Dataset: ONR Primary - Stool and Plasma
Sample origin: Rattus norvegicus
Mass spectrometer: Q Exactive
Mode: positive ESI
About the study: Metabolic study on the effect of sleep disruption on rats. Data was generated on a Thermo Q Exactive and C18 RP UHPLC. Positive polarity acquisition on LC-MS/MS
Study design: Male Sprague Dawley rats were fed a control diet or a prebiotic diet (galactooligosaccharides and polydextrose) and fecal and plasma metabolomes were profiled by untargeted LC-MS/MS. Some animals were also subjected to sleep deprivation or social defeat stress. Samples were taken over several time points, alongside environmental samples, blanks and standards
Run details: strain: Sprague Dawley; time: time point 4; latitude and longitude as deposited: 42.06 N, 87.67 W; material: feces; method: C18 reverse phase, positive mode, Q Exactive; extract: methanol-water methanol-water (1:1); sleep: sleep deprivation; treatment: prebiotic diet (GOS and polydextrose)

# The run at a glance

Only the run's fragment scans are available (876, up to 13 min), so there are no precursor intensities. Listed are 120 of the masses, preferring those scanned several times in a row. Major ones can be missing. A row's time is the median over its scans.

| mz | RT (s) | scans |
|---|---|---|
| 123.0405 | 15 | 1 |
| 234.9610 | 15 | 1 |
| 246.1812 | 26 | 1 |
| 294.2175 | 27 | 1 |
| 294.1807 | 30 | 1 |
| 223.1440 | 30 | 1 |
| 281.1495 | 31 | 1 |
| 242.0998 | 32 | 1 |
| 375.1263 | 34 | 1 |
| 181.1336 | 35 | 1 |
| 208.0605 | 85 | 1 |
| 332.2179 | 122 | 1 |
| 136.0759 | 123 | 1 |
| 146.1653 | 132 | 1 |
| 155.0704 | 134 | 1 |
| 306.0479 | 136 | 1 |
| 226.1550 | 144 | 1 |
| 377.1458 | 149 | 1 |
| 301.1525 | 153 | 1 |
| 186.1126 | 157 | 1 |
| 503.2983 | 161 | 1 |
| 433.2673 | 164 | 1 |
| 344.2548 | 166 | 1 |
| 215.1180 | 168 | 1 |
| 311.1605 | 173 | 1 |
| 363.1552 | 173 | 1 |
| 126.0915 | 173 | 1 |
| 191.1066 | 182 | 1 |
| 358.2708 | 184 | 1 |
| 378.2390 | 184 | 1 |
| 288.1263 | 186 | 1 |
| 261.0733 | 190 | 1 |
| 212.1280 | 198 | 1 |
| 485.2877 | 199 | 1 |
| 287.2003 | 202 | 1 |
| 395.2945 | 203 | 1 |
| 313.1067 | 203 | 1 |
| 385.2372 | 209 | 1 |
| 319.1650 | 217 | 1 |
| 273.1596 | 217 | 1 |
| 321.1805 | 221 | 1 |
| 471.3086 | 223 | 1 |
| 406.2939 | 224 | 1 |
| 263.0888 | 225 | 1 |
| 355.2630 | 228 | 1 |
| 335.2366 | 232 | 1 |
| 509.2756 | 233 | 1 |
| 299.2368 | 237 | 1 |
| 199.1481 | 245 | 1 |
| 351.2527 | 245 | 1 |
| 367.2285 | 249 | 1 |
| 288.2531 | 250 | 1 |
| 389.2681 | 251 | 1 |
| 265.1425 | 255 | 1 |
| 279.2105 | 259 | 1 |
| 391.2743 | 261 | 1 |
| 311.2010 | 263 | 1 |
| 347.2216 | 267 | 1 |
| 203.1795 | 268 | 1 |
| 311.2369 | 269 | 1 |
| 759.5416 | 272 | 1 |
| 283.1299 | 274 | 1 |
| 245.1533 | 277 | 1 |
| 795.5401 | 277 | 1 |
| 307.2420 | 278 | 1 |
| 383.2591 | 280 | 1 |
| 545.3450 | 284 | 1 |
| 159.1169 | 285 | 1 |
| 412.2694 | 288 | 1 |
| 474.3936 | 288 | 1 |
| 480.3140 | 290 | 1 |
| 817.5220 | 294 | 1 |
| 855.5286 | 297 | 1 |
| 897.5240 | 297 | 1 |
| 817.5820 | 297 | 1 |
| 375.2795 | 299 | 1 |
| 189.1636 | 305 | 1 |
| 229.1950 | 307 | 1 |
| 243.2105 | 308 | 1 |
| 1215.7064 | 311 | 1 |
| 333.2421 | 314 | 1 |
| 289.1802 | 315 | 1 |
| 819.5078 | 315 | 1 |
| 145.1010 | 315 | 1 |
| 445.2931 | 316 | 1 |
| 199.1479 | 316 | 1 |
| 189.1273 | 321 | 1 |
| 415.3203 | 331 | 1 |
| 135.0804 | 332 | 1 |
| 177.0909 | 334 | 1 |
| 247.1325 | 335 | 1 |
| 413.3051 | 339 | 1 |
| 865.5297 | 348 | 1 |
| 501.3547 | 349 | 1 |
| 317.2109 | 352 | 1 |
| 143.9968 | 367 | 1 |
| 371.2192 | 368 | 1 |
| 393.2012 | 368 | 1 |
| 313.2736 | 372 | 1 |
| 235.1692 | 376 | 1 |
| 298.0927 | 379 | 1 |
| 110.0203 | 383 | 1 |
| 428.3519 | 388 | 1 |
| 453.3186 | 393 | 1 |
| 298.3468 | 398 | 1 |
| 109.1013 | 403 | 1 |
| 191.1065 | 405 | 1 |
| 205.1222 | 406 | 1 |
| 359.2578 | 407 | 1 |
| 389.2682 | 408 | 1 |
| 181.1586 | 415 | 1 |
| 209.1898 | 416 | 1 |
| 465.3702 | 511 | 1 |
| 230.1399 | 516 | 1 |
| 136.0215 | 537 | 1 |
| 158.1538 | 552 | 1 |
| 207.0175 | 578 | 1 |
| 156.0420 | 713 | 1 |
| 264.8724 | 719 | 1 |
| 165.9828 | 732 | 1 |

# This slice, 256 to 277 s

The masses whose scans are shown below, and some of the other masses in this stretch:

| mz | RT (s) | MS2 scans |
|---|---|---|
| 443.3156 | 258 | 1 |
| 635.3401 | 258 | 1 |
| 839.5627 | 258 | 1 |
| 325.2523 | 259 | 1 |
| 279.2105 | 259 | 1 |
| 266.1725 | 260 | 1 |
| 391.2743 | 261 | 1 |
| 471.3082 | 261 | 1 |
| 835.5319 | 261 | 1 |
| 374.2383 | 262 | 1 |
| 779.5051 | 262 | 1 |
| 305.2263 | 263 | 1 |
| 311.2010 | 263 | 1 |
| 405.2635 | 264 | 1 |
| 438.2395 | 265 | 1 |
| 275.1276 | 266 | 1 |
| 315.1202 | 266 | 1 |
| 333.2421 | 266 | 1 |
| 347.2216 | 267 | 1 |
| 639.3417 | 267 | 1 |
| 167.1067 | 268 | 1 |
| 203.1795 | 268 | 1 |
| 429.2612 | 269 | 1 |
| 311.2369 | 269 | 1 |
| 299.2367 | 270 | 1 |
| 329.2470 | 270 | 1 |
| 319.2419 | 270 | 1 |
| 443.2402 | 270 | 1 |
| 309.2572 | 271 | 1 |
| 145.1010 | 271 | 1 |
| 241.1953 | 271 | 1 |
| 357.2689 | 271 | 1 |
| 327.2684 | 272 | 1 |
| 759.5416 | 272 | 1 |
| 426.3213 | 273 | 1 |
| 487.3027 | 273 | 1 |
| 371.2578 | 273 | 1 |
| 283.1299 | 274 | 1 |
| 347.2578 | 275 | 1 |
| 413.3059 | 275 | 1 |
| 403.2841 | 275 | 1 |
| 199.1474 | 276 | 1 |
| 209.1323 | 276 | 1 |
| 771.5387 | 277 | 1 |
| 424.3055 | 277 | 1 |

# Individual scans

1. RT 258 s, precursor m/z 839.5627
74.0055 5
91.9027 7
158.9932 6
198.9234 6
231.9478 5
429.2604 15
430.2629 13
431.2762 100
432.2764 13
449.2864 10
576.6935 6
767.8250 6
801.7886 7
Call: The ion is C48H80NaO10+.

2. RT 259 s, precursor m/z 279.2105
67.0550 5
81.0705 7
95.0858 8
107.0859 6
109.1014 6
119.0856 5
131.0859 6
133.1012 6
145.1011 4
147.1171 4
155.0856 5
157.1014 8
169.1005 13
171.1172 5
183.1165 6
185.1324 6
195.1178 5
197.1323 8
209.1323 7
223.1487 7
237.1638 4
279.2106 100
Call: The ion is C21H27+. This scan alone may not settle the call.
Possible structures for C21H30O2 [M+H-2H2O]+ (probability):
- progesterone, CC(=O)C1CCC2C3CCC4=CC(=O)CCC4(C)C3CCC12C, p=0.18
- C=CC1C=C2CC(O)CCC2(C)C2CCC3(C)C(=O)CCC3C12, p=0.08
- something else, p=0.74
Peak assignments:
- 279.2106 = precursor
- 237.1638 = C18H21+ loss of C3H6
- 223.1487 = C17H19+ loss of C4H8
- 209.1323 = C16H17+ loss of C5H10
- 197.1323 = C15H17+ loss of C6H10
- 195.1178 = C15H15+ loss of C6H12
- 185.1324 = C14H17+ loss of C7H10
- 183.1165 = C14H15+ loss of C7H12
- 171.1172 = C13H15+ loss of C8H12
- 157.1014 = C12H13+ loss of C9H14
- 155.0856 = C12H11+ loss of C9H16
- 147.1171 = C11H15+ loss of C10H12
- 145.1011 = C11H13+ loss of C10H14
- 133.1012 = C10H13+ loss of C11H14
- 131.0859 = C10H11+ loss of C11H16
- 119.0856 = C9H11+ loss of C12H16
- 109.1014 = C8H13+ loss of C13H14
- 107.0859 = C8H11+ loss of C13H16
- 95.0858 = C7H11+ loss of C14H16
- 81.0705 = C6H9+ loss of C15H18
- 67.0550 = C5H7+

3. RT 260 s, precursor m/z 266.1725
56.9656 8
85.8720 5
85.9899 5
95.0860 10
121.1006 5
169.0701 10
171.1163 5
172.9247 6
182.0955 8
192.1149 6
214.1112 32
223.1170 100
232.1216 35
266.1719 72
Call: The ion is C13H25NNaO3+. This ion alone may not settle the call.

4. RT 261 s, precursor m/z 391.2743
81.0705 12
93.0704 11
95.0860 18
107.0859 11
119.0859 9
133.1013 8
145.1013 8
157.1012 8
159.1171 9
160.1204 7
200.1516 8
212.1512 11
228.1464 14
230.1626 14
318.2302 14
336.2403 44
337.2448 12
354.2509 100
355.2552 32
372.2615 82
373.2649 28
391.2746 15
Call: By mass alone: 159.1171 C12H15+, 157.1012 C12H13+, 145.1013 C11H13+, 133.1013 C10H13+, 119.0859 C9H11+, 107.0859 C8H11+, 95.0860 C7H11+, 93.0704 C7H9+, 81.0705 C6H9+. No confident formula. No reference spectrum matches.

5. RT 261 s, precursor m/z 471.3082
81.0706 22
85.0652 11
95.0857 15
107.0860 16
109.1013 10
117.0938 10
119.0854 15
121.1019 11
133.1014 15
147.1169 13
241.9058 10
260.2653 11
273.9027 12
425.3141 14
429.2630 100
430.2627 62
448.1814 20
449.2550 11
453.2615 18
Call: Precursor loses C3H6 to 429.2630. By mass alone: 147.1169 C11H15+, 133.1014 C10H13+, 121.1019 C9H13+, 119.0854 C9H11+, 109.1013 C8H13+, 107.0860 C8H11+, 95.0857 C7H11+, 85.0652 C5H9O+. No confident formula. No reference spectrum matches.

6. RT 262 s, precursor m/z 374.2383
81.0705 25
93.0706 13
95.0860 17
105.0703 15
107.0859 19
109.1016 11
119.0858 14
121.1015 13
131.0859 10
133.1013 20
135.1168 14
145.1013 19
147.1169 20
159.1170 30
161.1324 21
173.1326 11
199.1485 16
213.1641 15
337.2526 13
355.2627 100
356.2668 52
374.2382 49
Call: By mass alone: 173.1326 C13H17+, 161.1324 C12H17+, 159.1170 C12H15+, 147.1169 C11H15+, 145.1013 C11H13+, 135.1168 C10H15+, 133.1013 C10H13+, 131.0859 C10H11+, 121.1015 C9H13+, 119.0858 C9H11+, 109.1016 C8H13+, 107.0859 C8H11+, 105.0703 C8H9+, 95.0860 C7H11+, 93.0706 C7H9+, 81.0705 C6H9+. No confident formula. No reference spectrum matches.

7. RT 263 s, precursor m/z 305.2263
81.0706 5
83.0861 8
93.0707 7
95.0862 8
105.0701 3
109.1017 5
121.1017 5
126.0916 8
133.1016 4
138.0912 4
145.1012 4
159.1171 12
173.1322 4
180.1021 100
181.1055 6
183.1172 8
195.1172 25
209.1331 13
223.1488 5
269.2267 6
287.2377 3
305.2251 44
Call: Best ion formula, uncertain: C23H29+. This ion alone may not settle the call.

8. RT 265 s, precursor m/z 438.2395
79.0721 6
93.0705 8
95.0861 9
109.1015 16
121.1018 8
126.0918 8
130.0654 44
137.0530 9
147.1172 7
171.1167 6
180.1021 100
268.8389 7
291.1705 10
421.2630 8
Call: Best ion formula, uncertain: C25H32N3O4+.
Peak assignments:
- 291.1705 = C16H23N2O3+ loss of C9H9NO
- 180.1021 = C10H14NO2+
- 171.1167 = C13H15+
- 147.1172 = C11H15+
- 130.0654 = C9H8N+
- 126.0918 = C7H12NO+
- 121.1018 = C9H13+
- 109.1015 = C8H13+
- 95.0861 = C7H11+
- 93.0705 = C7H9+

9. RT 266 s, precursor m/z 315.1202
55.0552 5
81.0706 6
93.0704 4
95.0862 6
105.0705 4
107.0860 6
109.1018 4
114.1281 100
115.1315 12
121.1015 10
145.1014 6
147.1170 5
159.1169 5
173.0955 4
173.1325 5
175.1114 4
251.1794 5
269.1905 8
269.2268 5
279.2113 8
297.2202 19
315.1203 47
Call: Best ion formula, uncertain: C16H20NaO5+. This ion alone may not settle the call. Much of the strong signal is not assigned to this ion.

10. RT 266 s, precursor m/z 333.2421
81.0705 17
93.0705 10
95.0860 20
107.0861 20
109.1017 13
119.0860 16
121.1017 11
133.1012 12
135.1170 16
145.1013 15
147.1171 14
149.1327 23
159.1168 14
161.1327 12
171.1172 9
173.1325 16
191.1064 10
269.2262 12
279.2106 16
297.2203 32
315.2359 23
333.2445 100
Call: Ion C21H33O3+, likely [M+H]+ of C21H32O3; structure open.
Possible structures for C21H32O3 [M+H]+ (probability):
- Alfaxalone, CC(=O)C1CCC2C3CCC4CC(O)CCC4(C)C3C(=O)CC12C, p=0.42
- CC12CCC(O)CC1CCC1C2=CCC2(C)C(C(=O)CO)CCC12, p=0.15
- CC(=O)C12OC1CC1C3CCC4CC(O)CCC4(C)C3CCC12C, p=0.04
- CC12CC3OC3CC1CCC1C2CCC2(C)C(C(=O)CO)CCC12, p=0.03
- something else, p=0.36
Peak assignments:
- 333.2445 = precursor
- 279.2106 = C21H27+ loss of 3 H2O
- 269.2262 = C20H29+ loss of CH2O2 + H2O
- 191.1064 = C12H15O2+ loss of C9H18O
- 173.1325 = C13H17+ loss of C8H16O3
- 171.1172 = C13H15+ loss of C8H18O3
- 161.1327 = C12H17+ loss of C9H16O3
- 159.1168 = C12H15+ loss of C9H18O3
- 149.1327 = C11H17+ loss of C10H16O3
- 147.1171 = C11H15+ loss of C10H18O3
- 145.1013 = C11H13+ loss of C10H20O3
- 135.1170 = C10H15+ loss of C11H18O3
- 133.1012 = C10H13+
- 121.1017 = C9H13+
- 119.0860 = C9H11+
- 109.1017 = C8H13+
- 107.0861 = C8H11+
- 95.0860 = C7H11+
- 93.0705 = C7H9+
- 81.0705 = C6H9+

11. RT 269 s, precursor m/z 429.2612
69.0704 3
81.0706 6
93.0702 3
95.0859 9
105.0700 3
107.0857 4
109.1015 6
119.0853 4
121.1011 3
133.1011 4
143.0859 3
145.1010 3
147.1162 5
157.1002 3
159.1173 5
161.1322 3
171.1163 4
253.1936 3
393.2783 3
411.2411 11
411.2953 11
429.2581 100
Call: By mass alone: 159.1173 C12H15+, 145.1010 C11H13+, 143.0859 C11H11+, 133.1011 C10H13+, 121.1011 C9H13+, 119.0853 C9H11+, 109.1015 C8H13+, 107.0857 C8H11+, 105.0700 C8H9+, 95.0859 C7H11+, 93.0702 C7H9+, 69.0704 C5H9+. No confident formula. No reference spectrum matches.

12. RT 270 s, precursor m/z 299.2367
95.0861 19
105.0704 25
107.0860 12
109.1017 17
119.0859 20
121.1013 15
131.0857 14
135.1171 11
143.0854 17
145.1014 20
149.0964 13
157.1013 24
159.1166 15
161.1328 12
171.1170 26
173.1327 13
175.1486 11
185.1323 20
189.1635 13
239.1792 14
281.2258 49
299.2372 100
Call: The ion is C21H31O+.
Peak assignments:
- 299.2372 = precursor
- 239.1792 = C18H23+ loss of C3H8O
- 189.1635 = C14H21+ loss of C7H10O
- 185.1323 = C14H17+ loss of C7H14O
- 175.1486 = C13H19+ loss of C8H12O
- 173.1327 = C13H17+ loss of C8H14O
- 171.1170 = C13H15+ loss of C8H16O
- 161.1328 = C12H17+ loss of C9H14O
- 159.1166 = C12H15+ loss of C9H16O
- 157.1013 = C12H13+ loss of C9H18O
- 149.0964 = C10H13O+ loss of C11H18
- 145.1014 = C11H13+ loss of C10H18O
- 143.0854 = C11H11+ loss of C10H20O
- 135.1171 = C10H15+ loss of C11H16O
- 131.0857 = C10H11+ loss of C11H20O
- 121.1013 = C9H13+ loss of C12H18O
- 119.0859 = C9H11+ loss of C12H20O
- 109.1017 = C8H13+ loss of C13H18O
- 107.0860 = C8H11+ loss of C13H20O
- 105.0704 = C8H9+ loss of C13H22O
- 95.0861 = C7H11+

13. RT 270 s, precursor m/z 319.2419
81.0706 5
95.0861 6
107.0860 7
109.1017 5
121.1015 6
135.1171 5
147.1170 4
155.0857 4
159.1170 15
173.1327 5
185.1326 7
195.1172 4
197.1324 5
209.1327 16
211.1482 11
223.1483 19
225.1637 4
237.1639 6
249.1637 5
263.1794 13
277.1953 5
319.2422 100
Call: Best ion formula, uncertain: C24H31+.
Peak assignments:
- 319.2422 = precursor
- 277.1953 = C21H25+ loss of C3H6
- 263.1794 = C20H23+ loss of C4H8
- 249.1637 = C19H21+ loss of C5H10
- 237.1639 = C18H21+ loss of C6H10
- 225.1637 = C17H21+ loss of C7H10
- 223.1483 = C17H19+ loss of C7H12
- 211.1482 = C16H19+ loss of C8H12
- 209.1327 = C16H17+ loss of C8H14
- 197.1324 = C15H17+ loss of C9H14
- 195.1172 = C15H15+ loss of C9H16
- 185.1326 = C14H17+ loss of C10H14
- 173.1327 = C13H17+ loss of C11H14
- 159.1170 = C12H15+ loss of C12H16
- 155.0857 = C12H11+ loss of C12H20
- 147.1170 = C11H15+ loss of C13H16
- 135.1171 = C10H15+ loss of C14H16
- 121.1015 = C9H13+ loss of C15H18
- 109.1017 = C8H13+
- 107.0860 = C8H11+
- 95.0861 = C7H11+
- 81.0706 = C6H9+

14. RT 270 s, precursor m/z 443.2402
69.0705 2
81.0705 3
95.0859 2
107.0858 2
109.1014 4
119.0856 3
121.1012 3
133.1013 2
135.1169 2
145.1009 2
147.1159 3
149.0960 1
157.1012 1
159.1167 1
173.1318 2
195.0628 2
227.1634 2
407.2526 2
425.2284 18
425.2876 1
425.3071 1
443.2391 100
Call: Ion C24H36NaO6+, likely [M+Na]+ of C24H36O6; structure open.

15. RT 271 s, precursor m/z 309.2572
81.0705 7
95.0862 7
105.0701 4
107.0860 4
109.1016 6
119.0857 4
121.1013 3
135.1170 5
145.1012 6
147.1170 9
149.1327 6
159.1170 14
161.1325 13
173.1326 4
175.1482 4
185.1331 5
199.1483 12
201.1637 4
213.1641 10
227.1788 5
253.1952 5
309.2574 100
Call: Precursor loses C4H8 to 253.1952. Candidate ion formulas, none certain: C23H33+, score 0.83. Assuming C23H33+: fragment formulas: 253.1952 C19H25+, 213.1641 C16H21+, 201.1637 C15H21+, 199.1483 C15H19+, 185.1331 C14H17+, 175.1482 C13H19+, 173.1326 C13H17+, 161.1325 C12H17+, 159.1170 C12H15+, 149.1327 C11H17+, 147.1170 C11H15+, 145.1012 C11H13+, 135.1170 C10H15+, 121.1013 C9H13+, 119.0857 C9H11+, 109.1016 C8H13+, 107.0860 C8H11+, 105.0701 C8H9+, 95.0862 C7H11+, 81.0705 C6H9+. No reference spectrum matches.

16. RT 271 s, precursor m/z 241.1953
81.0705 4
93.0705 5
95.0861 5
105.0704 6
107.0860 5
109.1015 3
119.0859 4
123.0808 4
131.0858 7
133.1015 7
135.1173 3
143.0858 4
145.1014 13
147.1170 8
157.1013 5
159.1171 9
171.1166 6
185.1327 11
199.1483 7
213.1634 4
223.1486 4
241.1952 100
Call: Ion C18H25+, likely [M+H-2H2O]+ of C18H28O2; structure open.
Possible structures (probability):
- 19 norandrosterone, CC12CCC3C4CCC(O)CC4CCC3C1CCC2=O as [M+H-2H2O]+, p=0.21
- CC1=C2CCC3C4=C(CCC3C2CC1)CC(O)CC4 as [M+H-H2O]+, p=0.08
- CC12CCC3C4=C(CCCC4)CCC3C1CCC2=O as [M+H-H2O]+, p=0.03
- something else, p=0.68
Peak assignments:
- 241.1952 = precursor
- 213.1634 = C16H21+ loss of C2H4
- 199.1483 = C15H19+ loss of C3H6
- 185.1327 = C14H17+ loss of C4H8
- 171.1166 = C13H15+ loss of C5H10
- 159.1171 = C12H15+ loss of C6H10
- 157.1013 = C12H13+ loss of C6H12
- 147.1170 = C11H15+ loss of C7H10
- 145.1014 = C11H13+ loss of C7H12
- 143.0858 = C11H11+ loss of C7H14
- 135.1173 = C10H15+ loss of C8H10
- 133.1015 = C10H13+ loss of C8H12
- 131.0858 = C10H11+ loss of C8H14
- 119.0859 = C9H11+ loss of C9H14
- 109.1015 = C8H13+ loss of C10H12
- 107.0860 = C8H11+ loss of C10H14
- 105.0704 = C8H9+ loss of C10H16
- 95.0861 = C7H11+ loss of C11H14
- 93.0705 = C7H9+ loss of C11H16
- 81.0705 = C6H9+ loss of C12H16

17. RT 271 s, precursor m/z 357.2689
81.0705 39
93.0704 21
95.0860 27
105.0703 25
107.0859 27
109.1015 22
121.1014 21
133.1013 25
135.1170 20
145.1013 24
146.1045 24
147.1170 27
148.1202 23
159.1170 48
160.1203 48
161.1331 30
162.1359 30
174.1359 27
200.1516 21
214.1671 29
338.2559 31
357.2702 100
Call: By mass alone: 147.1170 C11H15+, 145.1013 C11H13+, 135.1170 C10H15+, 133.1013 C10H13+, 121.1014 C9H13+, 109.1015 C8H13+, 107.0859 C8H11+, 105.0703 C8H9+, 95.0860 C7H11+, 93.0704 C7H9+, 81.0705 C6H9+. No confident formula. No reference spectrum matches.

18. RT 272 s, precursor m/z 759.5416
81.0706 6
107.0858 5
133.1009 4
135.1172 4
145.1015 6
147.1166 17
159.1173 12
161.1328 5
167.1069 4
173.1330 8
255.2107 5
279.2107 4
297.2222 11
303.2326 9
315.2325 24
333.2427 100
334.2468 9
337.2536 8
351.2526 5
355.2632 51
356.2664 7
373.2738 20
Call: By mass alone: 173.1330 C13H17+, 161.1328 C12H17+, 159.1173 C12H15+, 145.1015 C11H13+, 107.0858 C8H11+. No confident formula. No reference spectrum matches.

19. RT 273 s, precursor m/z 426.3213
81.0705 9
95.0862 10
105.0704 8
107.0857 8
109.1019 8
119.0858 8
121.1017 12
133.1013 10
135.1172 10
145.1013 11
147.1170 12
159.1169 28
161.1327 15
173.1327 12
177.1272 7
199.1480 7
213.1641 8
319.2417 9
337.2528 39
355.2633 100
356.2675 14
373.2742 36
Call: [M+NH4]+ of C24H40O5, probably Muricholic acid, CC(CCC(=O)O)C1CCC2C3C(O)C(O)C4CC(O)CCC4(C)C3CCC12C.
Possible structures for C24H40O5 [M+NH4]+ (probability):
- Muricholic acid, CC(CCC(=O)O)C1CCC2C3C(O)C(O)C4CC(O)CCC4(C)C3CCC12C, p=0.73
- CC(CCC(=O)O)C1CCC2C3C(O)CC4CC(O)CCC4(C)C3C(O)CC12C, p=0.05
- something else, p=0.22
Peak assignments:
- 373.2742 = C24H37O3+ loss of 2 H2O + NH3
- 355.2633 = C24H35O2+
- 337.2528 = C24H33O+
- 213.1641 = C16H21+
- 199.1480 = C15H19+
- 177.1272 = C12H17O+
- 173.1327 = C13H17+
- 161.1327 = C12H17+
- 159.1169 = C12H15+
- 147.1170 = C11H15+
- 145.1013 = C11H13+
- 135.1172 = C10H15+
- 133.1013 = C10H13+
- 121.1017 = C9H13+
- 119.0858 = C9H11+
- 109.1019 = C8H13+
- 107.0857 = C8H11+
- 105.0704 = C8H9+
- 95.0862 = C7H11+
- 81.0705 = C6H9+

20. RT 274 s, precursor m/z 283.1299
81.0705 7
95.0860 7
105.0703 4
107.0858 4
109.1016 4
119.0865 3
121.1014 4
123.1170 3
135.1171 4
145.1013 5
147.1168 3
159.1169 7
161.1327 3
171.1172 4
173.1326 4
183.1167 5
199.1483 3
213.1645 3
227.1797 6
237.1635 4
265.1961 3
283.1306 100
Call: Best ion formula, uncertain: C16H20NaO3+. This ion alone may not settle the call.
Peak assignments:
- 283.1306 = precursor
- 199.1483 = C15H19+ loss of CHNaO3
- 183.1167 = C14H15+ loss of C2H5NaO3
- 173.1326 = C13H17+ loss of C3H3NaO3
- 171.1172 = C13H15+ loss of C3H5NaO3
- 161.1327 = C12H17+ loss of C4H3NaO3
- 159.1169 = C12H15+ loss of C4H5NaO3
- 147.1168 = C11H15+ loss of C5H5NaO3
- 145.1013 = C11H13+ loss of C5H7NaO3
- 135.1171 = C10H15+ loss of C6H5NaO3
- 123.1170 = C9H15+ loss of C7H5NaO3
- 121.1014 = C9H13+ loss of C7H7NaO3
- 119.0865 = C9H11+ loss of C7H9NaO3
- 109.1016 = C8H13+ loss of C8H7NaO3
- 107.0858 = C8H11+ loss of C8H9NaO3
- 105.0703 = C8H9+ loss of C8H11NaO3
- 95.0860 = C7H11+ loss of C9H9NaO3
- 81.0705 = C6H9+

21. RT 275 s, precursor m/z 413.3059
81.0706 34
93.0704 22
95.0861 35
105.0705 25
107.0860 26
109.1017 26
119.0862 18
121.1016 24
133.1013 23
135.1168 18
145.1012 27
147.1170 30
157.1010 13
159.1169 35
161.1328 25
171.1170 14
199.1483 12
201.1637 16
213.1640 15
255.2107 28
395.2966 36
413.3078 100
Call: The ion is C27H41O3+. Likely class: Steroids and steroid derivatives.
Peak assignments:
- 413.3078 = precursor
- 255.2107 = C19H27+ loss of C8H14O3
- 213.1640 = C16H21+
- 201.1637 = C15H21+
- 199.1483 = C15H19+
- 171.1170 = C13H15+
- 161.1328 = C12H17+
- 159.1169 = C12H15+
- 157.1010 = C12H13+
- 147.1170 = C11H15+
- 145.1012 = C11H13+
- 135.1168 = C10H15+
- 133.1013 = C10H13+
- 121.1016 = C9H13+
- 119.0862 = C9H11+
- 109.1017 = C8H13+
- 107.0860 = C8H11+
- 105.0705 = C8H9+
- 95.0861 = C7H11+
- 93.0704 = C7H9+
- 81.0706 = C6H9+

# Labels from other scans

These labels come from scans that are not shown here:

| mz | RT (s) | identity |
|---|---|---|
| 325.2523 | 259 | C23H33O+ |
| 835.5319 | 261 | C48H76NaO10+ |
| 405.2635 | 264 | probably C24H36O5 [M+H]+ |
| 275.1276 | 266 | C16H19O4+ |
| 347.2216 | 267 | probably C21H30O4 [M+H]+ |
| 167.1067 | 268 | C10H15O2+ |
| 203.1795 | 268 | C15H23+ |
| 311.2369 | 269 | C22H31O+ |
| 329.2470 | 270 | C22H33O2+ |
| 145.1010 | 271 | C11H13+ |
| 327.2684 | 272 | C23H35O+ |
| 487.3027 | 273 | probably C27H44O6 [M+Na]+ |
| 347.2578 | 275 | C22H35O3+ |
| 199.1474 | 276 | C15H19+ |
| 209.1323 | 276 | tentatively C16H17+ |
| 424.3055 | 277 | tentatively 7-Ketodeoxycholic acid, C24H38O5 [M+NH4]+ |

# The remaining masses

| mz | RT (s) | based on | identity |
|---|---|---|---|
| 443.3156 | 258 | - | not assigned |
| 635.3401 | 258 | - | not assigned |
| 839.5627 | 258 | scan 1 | probably C48H80NaO10+ |
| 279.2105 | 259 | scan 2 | probably C21H27+ |
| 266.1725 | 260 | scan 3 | probably C13H25NNaO3+ |
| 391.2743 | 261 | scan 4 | not assigned |
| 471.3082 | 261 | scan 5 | not assigned |
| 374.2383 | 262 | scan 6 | not assigned |
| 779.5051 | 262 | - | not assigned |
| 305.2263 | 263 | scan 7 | tentatively C23H29+ |
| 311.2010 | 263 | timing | probably [M+H-2H2O]+ of the molecule that gives 347.2216 (C21H30O4) |
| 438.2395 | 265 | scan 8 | tentatively C25H32N3O4+ |
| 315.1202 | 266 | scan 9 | tentatively C16H20NaO5+ (the spectrum may be mixed) |
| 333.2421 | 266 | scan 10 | probably C21H32O3 [M+H]+ |
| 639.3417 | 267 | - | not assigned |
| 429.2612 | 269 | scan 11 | not assigned |
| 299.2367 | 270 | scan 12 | C21H31O+ |
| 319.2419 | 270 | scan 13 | tentatively C24H31+ |
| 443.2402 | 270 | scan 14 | probably C24H36O6 [M+Na]+ |
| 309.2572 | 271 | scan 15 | not assigned |
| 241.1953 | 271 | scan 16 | probably C18H28O2 [M+H-2H2O]+ |
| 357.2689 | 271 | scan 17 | not assigned |
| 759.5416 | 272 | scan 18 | not assigned |
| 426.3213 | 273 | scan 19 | likely Muricholic acid, C24H40O5 [M+NH4]+ |
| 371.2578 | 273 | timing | probably [M+H-2H2O]+ of the molecule that gives 424.3055 (tentatively 7-Ketodeoxycholic acid) |
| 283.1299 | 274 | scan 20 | tentatively C16H20NaO3+ |
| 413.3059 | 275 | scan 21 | C27H41O3+ |
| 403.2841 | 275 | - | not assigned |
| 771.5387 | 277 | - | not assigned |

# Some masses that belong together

- At 267 s, 2 masses probably come from one molecule, C21H30O4: 347.2216 [M+H]+ and 311.2010 [M+H-2H2O]+.
- At 277 s, 2 masses probably come from one molecule, tentatively 7-Ketodeoxycholic acid (C24H38O5): 424.3055 [M+NH4]+ and 371.2578 [M+H-2H2O]+.